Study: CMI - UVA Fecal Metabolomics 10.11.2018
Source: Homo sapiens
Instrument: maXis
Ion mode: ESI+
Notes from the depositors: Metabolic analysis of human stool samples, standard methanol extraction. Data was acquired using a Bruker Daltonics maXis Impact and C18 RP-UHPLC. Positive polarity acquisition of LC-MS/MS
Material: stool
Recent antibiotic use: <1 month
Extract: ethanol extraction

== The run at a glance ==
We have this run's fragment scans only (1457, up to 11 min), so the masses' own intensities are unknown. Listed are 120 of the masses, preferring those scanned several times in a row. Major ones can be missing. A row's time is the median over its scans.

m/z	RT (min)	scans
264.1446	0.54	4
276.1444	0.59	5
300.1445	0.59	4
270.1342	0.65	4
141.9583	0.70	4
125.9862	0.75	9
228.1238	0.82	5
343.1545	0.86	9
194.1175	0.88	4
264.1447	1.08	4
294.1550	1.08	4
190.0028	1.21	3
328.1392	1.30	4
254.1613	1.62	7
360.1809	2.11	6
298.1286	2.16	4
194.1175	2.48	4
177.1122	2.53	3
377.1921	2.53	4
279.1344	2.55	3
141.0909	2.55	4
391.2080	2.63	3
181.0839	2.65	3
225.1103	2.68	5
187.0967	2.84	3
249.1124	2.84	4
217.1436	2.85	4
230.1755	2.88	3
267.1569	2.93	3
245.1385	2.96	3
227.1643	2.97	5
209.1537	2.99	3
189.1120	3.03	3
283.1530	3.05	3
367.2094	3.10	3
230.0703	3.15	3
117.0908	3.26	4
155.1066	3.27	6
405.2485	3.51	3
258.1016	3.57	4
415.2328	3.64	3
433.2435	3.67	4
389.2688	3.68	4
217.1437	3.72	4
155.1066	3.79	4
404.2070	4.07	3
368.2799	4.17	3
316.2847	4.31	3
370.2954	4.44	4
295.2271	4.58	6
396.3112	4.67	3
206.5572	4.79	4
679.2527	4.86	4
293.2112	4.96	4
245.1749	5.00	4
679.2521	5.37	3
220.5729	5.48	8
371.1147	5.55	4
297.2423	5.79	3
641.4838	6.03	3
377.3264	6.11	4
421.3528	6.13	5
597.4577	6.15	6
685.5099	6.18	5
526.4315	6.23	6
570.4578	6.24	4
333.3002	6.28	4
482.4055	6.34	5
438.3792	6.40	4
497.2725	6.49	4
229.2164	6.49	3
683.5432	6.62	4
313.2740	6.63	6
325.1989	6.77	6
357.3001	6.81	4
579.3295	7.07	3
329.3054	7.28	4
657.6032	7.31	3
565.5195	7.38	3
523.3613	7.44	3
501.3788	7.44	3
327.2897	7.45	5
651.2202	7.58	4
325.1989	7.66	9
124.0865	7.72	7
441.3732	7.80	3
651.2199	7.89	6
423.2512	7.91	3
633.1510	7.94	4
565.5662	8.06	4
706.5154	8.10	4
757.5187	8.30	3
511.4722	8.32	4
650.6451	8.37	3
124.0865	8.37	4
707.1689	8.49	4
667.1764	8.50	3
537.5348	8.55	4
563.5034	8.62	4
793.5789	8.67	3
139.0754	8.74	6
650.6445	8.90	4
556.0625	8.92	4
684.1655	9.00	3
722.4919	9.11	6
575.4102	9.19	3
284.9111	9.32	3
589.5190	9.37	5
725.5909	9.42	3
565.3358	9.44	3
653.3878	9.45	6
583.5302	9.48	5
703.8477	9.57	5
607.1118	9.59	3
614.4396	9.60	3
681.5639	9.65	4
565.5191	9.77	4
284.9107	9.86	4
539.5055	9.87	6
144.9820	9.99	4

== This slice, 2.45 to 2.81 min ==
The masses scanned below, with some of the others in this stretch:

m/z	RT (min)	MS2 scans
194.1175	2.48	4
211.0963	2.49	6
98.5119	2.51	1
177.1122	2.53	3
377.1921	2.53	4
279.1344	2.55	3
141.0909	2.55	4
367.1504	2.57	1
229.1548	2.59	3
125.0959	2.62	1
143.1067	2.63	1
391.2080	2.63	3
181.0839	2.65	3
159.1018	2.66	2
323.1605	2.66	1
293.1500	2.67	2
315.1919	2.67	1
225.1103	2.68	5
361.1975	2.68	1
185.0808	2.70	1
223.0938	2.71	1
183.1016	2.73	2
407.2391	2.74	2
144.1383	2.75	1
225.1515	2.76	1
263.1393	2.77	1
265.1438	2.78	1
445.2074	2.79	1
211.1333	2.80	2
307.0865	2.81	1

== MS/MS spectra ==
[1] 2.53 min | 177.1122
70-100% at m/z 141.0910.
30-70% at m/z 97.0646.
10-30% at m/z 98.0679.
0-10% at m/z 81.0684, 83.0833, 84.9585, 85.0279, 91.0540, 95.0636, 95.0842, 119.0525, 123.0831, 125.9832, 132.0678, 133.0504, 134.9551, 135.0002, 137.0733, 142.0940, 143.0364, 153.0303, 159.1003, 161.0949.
C8H17O4+; most likely C8H16O4 as [M+H]+. No structure assigned. A better scan would help confirm this. Estimated probability 0.91.
Peak assignments: m/z 85.0279 C4H5O2+; m/z 97.0646 C6H9O+; m/z 141.0910 C8H13O2+ (loss of 2 H2O)
Possible structures for C8H16O4 [M+H]+ (probability): CC(O)C1(O)CCC(O)OC1C (in silico) 0.16; 2,3-Dihydropyrenophorolic acid, CC(O)CCC(O)CCC(=O)O 0.03; something else 0.81

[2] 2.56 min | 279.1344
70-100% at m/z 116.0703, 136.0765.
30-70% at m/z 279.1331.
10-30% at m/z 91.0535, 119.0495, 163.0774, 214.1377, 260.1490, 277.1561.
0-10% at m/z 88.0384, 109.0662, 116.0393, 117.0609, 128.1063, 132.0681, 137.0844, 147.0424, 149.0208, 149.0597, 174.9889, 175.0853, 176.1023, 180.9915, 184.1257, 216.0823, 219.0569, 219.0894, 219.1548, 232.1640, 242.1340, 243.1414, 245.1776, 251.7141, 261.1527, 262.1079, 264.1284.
[M+H]+ of C14H18N2O4; a weak lead is tyrosyl-proline, NC(Cc1ccc(O)cc1)C(=O)N1CCCC1C(=O)O or something close to it. Estimated probability 0.65.
Peak assignments: m/z 88.0384 C3H6NO2+ (loss of C11H13NO2); m/z 91.0535 C7H7+ (loss of C7H12N2O4); m/z 116.0703 C5H10NO2+ (loss of C9H9NO2); m/z 119.0495 C8H7O+ (loss of C6H12N2O3); m/z 128.1063 C7H14NO+ (loss of C7H5NO3); m/z 136.0765 C8H10NO+ (loss of C6H9NO3); m/z 149.0597 C9H9O2+ (loss of C5H10N2O2); m/z 262.1079 C14H16NO4+ (loss of NH3); m/z 279.1331 C14H19N2O4+ precursor
Possible structures for C14H18N2O4 [M+H]+ (probability): tyrosyl-proline, NC(Cc1ccc(O)cc1)C(=O)N1CCCC1C(=O)O 0.32; something else 0.68

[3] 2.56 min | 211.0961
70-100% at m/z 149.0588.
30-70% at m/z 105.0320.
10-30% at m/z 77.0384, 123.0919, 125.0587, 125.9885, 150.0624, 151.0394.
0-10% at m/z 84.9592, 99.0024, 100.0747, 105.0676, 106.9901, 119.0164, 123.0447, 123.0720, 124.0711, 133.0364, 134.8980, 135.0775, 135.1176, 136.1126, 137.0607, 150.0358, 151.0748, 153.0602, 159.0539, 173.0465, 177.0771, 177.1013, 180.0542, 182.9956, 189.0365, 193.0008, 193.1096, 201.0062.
Best ion formula, uncertain: C11H15O4+. Estimated probability 0.57.
Peak assignments: m/z 77.0384 C6H5+ (loss of C5H10O4); m/z 123.0447 C7H7O2+ (loss of C4H8O2); m/z 125.0587 C7H9O2+ (loss of C4H6O2); m/z 149.0588 C9H9O2+ (loss of C2H6O2); m/z 151.0394 C8H7O3+ (loss of C3H8O); m/z 151.0748 C9H11O2+ (loss of C2H4O2)
Possible structures for C11H14O4 [M+H]+ (probability): 2-(2-Hydroxyethoxy)ethyl benzoate, O=C(OCCOCCO)c1ccccc1 0.38; 2-(methoxymethoxy)ethyl benzoate, COCOCCOC(=O)c1ccccc1 0.05; something else 0.57

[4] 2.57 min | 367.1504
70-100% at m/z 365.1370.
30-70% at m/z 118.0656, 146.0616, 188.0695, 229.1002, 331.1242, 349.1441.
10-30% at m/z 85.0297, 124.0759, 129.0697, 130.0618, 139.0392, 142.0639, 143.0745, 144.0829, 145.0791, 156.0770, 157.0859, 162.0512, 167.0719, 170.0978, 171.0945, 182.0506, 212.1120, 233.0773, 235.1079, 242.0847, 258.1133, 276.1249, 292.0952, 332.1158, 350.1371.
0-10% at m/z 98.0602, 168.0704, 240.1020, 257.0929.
Best ion formula, uncertain: C17H23N2O7+. A better scan would help confirm this.

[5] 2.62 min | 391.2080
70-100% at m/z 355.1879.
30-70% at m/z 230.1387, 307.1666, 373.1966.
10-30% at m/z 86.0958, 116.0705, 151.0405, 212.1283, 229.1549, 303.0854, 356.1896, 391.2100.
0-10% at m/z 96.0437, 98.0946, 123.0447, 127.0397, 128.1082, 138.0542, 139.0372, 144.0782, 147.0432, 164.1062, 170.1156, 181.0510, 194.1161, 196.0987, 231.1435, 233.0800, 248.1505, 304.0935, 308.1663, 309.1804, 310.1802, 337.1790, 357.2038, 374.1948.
C17H31N2O8+; most likely C17H30N2O8 as [M+H]+. No structure assigned.

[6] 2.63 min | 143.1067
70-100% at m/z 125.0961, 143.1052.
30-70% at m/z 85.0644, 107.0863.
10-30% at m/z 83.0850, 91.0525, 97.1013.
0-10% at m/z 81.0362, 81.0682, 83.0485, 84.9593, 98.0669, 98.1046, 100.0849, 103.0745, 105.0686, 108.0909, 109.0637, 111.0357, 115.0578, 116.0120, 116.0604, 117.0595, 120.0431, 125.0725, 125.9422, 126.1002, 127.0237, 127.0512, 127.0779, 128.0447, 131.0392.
The ion is C8H15O2+. A better scan would help confirm this. Estimated probability 0.98.
Peak assignments: m/z 83.0485 C5H7O+ (loss of C3H8O); m/z 83.0850 C6H11+ (loss of C2H4O2); m/z 85.0644 C5H9O+ (loss of C3H6O); m/z 97.1013 C7H13+ (loss of CH2O2); m/z 107.0863 C8H11+ (loss of 2 H2O); m/z 125.0961 C8H13O+ (loss of H2O); m/z 143.1052 C8H15O2+ precursor

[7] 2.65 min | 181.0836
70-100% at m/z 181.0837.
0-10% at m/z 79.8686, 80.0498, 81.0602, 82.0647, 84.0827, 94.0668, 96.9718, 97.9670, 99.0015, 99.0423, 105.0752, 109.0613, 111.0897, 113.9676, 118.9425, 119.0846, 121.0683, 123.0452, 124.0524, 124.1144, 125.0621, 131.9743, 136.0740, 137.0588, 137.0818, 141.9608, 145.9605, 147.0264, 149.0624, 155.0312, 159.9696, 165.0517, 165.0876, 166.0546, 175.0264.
By mass alone: 137.0818 C6H9N4+.

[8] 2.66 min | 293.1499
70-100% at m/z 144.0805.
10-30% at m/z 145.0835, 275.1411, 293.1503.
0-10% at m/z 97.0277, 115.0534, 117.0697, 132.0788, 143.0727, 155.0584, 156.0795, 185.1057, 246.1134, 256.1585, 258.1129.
C15H21N2O4+; most likely C15H20N2O4 as [M+H]+. No structure assigned. Estimated probability 0.85.
Peak assignments: m/z 115.0534 C9H7+ (loss of C6H14N2O4); m/z 117.0697 C9H9+ (loss of C6H12N2O4); m/z 144.0805 C10H10N+ (loss of C5H11NO4); m/z 293.1503 C15H21N2O4+ precursor

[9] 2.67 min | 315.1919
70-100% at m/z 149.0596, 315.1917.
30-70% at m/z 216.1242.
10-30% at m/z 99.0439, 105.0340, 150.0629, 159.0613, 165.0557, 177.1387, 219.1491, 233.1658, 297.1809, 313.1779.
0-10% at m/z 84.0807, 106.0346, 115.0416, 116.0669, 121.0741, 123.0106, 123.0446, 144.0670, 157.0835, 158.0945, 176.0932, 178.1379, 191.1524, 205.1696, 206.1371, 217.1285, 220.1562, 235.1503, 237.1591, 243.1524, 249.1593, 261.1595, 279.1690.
Mass differences fit H2O to 297.1809. By mass alone: 99.0439 C5H7O2+.

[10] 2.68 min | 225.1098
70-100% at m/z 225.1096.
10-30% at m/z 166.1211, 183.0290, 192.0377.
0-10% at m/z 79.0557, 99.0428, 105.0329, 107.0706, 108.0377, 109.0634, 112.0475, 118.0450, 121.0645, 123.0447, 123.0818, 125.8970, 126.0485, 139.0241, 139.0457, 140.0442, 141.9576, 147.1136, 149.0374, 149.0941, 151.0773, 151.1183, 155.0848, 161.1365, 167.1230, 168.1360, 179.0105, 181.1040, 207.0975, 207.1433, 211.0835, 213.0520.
Best ion formula, uncertain: C10H18NaO4+. This spectrum alone may not be enough to confirm it.

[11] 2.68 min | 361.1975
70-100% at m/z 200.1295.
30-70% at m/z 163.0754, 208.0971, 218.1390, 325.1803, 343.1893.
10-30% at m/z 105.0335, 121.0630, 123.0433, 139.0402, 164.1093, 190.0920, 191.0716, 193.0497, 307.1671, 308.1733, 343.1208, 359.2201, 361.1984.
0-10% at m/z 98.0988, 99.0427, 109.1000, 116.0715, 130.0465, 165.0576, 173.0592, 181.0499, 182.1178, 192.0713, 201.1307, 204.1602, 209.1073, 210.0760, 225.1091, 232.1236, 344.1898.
Best ion formula, uncertain: C16H29N2O7+. A better scan would help confirm this.

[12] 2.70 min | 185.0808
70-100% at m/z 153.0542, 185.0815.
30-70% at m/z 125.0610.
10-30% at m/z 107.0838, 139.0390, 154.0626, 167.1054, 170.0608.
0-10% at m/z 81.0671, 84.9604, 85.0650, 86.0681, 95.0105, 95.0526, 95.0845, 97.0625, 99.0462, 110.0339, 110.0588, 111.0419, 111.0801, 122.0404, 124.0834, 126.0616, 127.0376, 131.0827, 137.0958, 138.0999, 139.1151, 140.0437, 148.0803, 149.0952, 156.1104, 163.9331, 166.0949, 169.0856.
C9H13O4+; most likely C9H12O4 as [M+H]+. No structure assigned. A better scan would help confirm this. Estimated probability 0.84.
Peak assignments: m/z 85.0650 C5H9O+ (loss of C4H4O3); m/z 95.0845 C7H11+ (loss of C2H2O4); m/z 111.0801 C7H11O+ (loss of C2H2O3); m/z 139.0390 C7H7O3+ (loss of C2H6O); m/z 153.0542 C8H9O3+ (loss of CH4O); m/z 154.0626 C8H10O3+•; m/z 185.0815 C9H13O4+ precursor
Possible structures for C9H12O4 [M+H]+ (probability): 3,4,5-Trimethoxyphenol, COc1cc(O)cc(OC)c1OC 0.32; 2,4,5-trimethoxyphenol, COc1cc(OC)c(OC)cc1O 0.13; 2,3,5-trimethoxyphenol, COc1cc(O)c(OC)c(OC)c1 0.04; something else 0.51

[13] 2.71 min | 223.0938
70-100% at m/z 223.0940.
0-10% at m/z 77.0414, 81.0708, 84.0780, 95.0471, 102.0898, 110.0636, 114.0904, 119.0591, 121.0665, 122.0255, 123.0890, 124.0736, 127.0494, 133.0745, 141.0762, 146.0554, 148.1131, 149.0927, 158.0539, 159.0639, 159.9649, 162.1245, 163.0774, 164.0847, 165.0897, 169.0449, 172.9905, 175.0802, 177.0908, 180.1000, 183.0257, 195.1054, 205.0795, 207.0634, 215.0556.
Best ion formula, uncertain: C10H16NaO4+. A better scan would help confirm this.

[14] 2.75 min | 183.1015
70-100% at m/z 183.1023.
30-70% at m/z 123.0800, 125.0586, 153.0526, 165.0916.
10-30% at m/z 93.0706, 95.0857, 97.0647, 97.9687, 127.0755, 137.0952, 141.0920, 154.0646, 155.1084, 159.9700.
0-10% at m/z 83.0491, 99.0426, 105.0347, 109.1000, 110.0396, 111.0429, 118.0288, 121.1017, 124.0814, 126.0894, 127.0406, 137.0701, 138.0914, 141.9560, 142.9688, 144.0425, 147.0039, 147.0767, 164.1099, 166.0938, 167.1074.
C10H15O3+; most likely C10H14O3 as [M+H]+. No structure assigned. A better scan would help confirm this. Estimated probability 0.84.
Peak assignments: m/z 83.0491 C5H7O+ (loss of C5H8O2); m/z 93.0706 C7H9+ (loss of C3H6O3); m/z 95.0857 C7H11+ (loss of C3H4O3); m/z 97.0647 C6H9O+ (loss of C4H6O2); m/z 121.1017 C9H13+ (loss of CH2O3); m/z 123.0800 C8H11O+ (loss of C2H4O2); m/z 125.0586 C7H9O2+ (loss of C3H6O); m/z 127.0755 C7H11O2+ (loss of C3H4O); m/z 137.0952 C9H13O+ (loss of CH2O2); m/z 165.0916 C10H13O2+ (loss of H2O); m/z 183.1023 C10H15O3+ precursor

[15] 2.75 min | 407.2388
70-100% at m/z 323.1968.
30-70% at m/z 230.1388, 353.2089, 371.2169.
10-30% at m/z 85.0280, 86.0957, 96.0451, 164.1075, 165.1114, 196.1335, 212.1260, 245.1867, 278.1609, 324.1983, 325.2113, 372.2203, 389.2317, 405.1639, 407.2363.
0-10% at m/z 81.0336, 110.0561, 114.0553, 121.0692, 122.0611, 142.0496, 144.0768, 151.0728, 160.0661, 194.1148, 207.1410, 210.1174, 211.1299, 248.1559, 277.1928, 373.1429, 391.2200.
Best ion formula, uncertain: C18H35N2O8+. Estimated probability 0.88.
Peak assignments: m/z 81.0336 C5H5O+; m/z 85.0280 C4H5O2+; m/z 86.0957 C5H12N+; m/z 96.0451 C5H6NO+; m/z 114.0553 C5H8NO2+; m/z 142.0496 C6H8NO3+; m/z 164.1075 C10H14NO+; m/z 165.1114 C7H17O4+; m/z 196.1335 C11H18NO2+; m/z 230.1388 C11H20NO4+ (loss of C7H15NO4); m/z 245.1867 C12H25N2O3+ (loss of C6H10O5); m/z 323.1968 C17H27N2O4+; m/z 325.2113 C17H29N2O4+; m/z 371.2169 C18H31N2O6+ (loss of 2 H2O); m/z 407.2363 C18H35N2O8+ precursor

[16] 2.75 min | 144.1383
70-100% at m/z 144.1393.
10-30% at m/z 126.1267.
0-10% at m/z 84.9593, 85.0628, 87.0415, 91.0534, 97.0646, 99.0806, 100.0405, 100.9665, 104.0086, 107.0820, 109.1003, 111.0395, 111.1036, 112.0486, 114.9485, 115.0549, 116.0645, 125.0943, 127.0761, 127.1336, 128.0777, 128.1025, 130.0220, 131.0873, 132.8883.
The ion is C8H18NO+.

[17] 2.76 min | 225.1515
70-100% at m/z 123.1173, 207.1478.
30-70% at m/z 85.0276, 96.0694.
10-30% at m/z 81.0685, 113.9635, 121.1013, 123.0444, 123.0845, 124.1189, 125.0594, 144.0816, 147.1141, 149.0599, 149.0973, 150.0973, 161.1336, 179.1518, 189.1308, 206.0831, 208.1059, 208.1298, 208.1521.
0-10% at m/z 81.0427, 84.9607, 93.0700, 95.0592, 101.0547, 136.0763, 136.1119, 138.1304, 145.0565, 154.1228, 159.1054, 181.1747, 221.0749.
Mass differences fit 2 H2O to 189.1308.

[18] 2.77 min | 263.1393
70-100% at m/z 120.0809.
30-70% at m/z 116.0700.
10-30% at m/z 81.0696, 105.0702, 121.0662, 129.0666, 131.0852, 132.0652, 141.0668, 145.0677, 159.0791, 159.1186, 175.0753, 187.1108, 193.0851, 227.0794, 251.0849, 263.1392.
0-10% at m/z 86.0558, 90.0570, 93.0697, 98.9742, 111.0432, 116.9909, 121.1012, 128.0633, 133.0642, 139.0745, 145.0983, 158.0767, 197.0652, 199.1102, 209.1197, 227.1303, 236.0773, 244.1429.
Best ion formula, uncertain: C14H19N2O3+. Estimated probability 0.68. Class: Carboxylic acids and derivatives.
Peak assignments: m/z 81.0696 C6H9+ (loss of C8H10N2O3); m/z 93.0697 C7H9+ (loss of C7H10N2O3); m/z 105.0702 C8H9+ (loss of C6H10N2O3); m/z 111.0432 C6H7O2+ (loss of C8H12N2O); m/z 116.0700 C5H10NO2+ (loss of C9H9NO); m/z 120.0809 C8H10N+ (loss of C6H9NO3); m/z 121.1012 C9H13+ (loss of C5H6N2O3); m/z 129.0666 C5H9N2O2+ (loss of C9H10O); m/z 131.0852 C10H11+ (loss of C4H8N2O3); m/z 132.0652 C5H10NO3+ (loss of C9H9N); m/z 133.0642 C9H9O+ (loss of C5H10N2O2); m/z 139.0745 C8H11O2+ (loss of C6H8N2O); m/z 175.0753 C11H11O2+ (loss of C3H8N2O); m/z 187.1108 C13H15O+ (loss of CH4N2O2); m/z 193.0851 C11H13O3+ (loss of C3H6N2); m/z 263.1392 C14H19N2O3+ precursor
Possible structures for C14H18N2O3 [M+H]+ (probability): Reposal, CCC1(C2=CC3CCC(C2)C3)C(=O)NC(=O)NC1=O 0.33; something else 0.67

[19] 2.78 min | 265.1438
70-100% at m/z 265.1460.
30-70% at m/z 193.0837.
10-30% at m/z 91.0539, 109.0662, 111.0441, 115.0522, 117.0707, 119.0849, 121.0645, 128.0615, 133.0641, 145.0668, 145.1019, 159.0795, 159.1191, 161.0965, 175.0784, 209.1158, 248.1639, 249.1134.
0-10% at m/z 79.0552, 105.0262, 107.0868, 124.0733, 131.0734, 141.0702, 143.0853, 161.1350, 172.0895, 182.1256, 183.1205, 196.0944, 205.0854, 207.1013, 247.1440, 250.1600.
Mass differences fit C6H10O4 to 119.0849. By mass alone: 143.0853 C11H11+, 121.0645 C8H9O+, 111.0441 C6H7O2+, 91.0539 C7H7+.

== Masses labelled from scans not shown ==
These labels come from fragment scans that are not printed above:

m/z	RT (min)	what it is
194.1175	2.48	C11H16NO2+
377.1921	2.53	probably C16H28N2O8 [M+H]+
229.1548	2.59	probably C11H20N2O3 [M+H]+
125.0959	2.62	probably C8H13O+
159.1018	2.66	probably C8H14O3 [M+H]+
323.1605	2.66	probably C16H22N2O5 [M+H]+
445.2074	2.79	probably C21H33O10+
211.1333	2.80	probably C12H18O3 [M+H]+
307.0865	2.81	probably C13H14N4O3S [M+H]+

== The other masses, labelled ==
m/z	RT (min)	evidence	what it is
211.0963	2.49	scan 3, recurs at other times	tentatively C11H15O4+ (perhaps background, or a peak's tail)
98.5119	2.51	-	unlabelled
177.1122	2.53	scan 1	probably C8H16O4 [M+H]+
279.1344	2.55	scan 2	tentatively tyrosyl-proline or an isomer, C14H18N2O4 [M+H]+
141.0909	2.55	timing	probably [M+H-2H2O]+ of the molecule that gives 177.1122 (C8H16O4)
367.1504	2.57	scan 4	tentatively C17H23N2O7+
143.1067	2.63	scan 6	probably C8H15O2+
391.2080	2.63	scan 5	probably C17H30N2O8 [M+H]+
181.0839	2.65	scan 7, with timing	probably [M+Na]+ of the molecule that gives 159.1018 (C8H14O3)
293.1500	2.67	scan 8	probably C15H20N2O4 [M+H]+
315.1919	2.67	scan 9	unlabelled
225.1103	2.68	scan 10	tentatively C10H18NaO4+
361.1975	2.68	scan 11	tentatively C16H29N2O7+
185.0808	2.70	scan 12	probably C9H12O4 [M+H]+
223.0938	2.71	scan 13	tentatively C10H16NaO4+
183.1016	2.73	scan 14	probably C10H14O3 [M+H]+
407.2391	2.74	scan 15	tentatively C18H35N2O8+
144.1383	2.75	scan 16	probably C8H18NO+
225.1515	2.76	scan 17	unlabelled
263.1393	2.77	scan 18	tentatively C14H19N2O3+
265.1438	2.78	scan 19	unlabelled

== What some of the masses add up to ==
- At 2.53 min, 2 masses probably come from one molecule, C8H16O4: 177.1122 [M+H]+ and 141.0909 [M+H-2H2O]+.
- At 2.66 min, 2 masses probably come from one molecule, C8H14O3: 159.1018 [M+H]+ and 181.0839 [M+Na]+.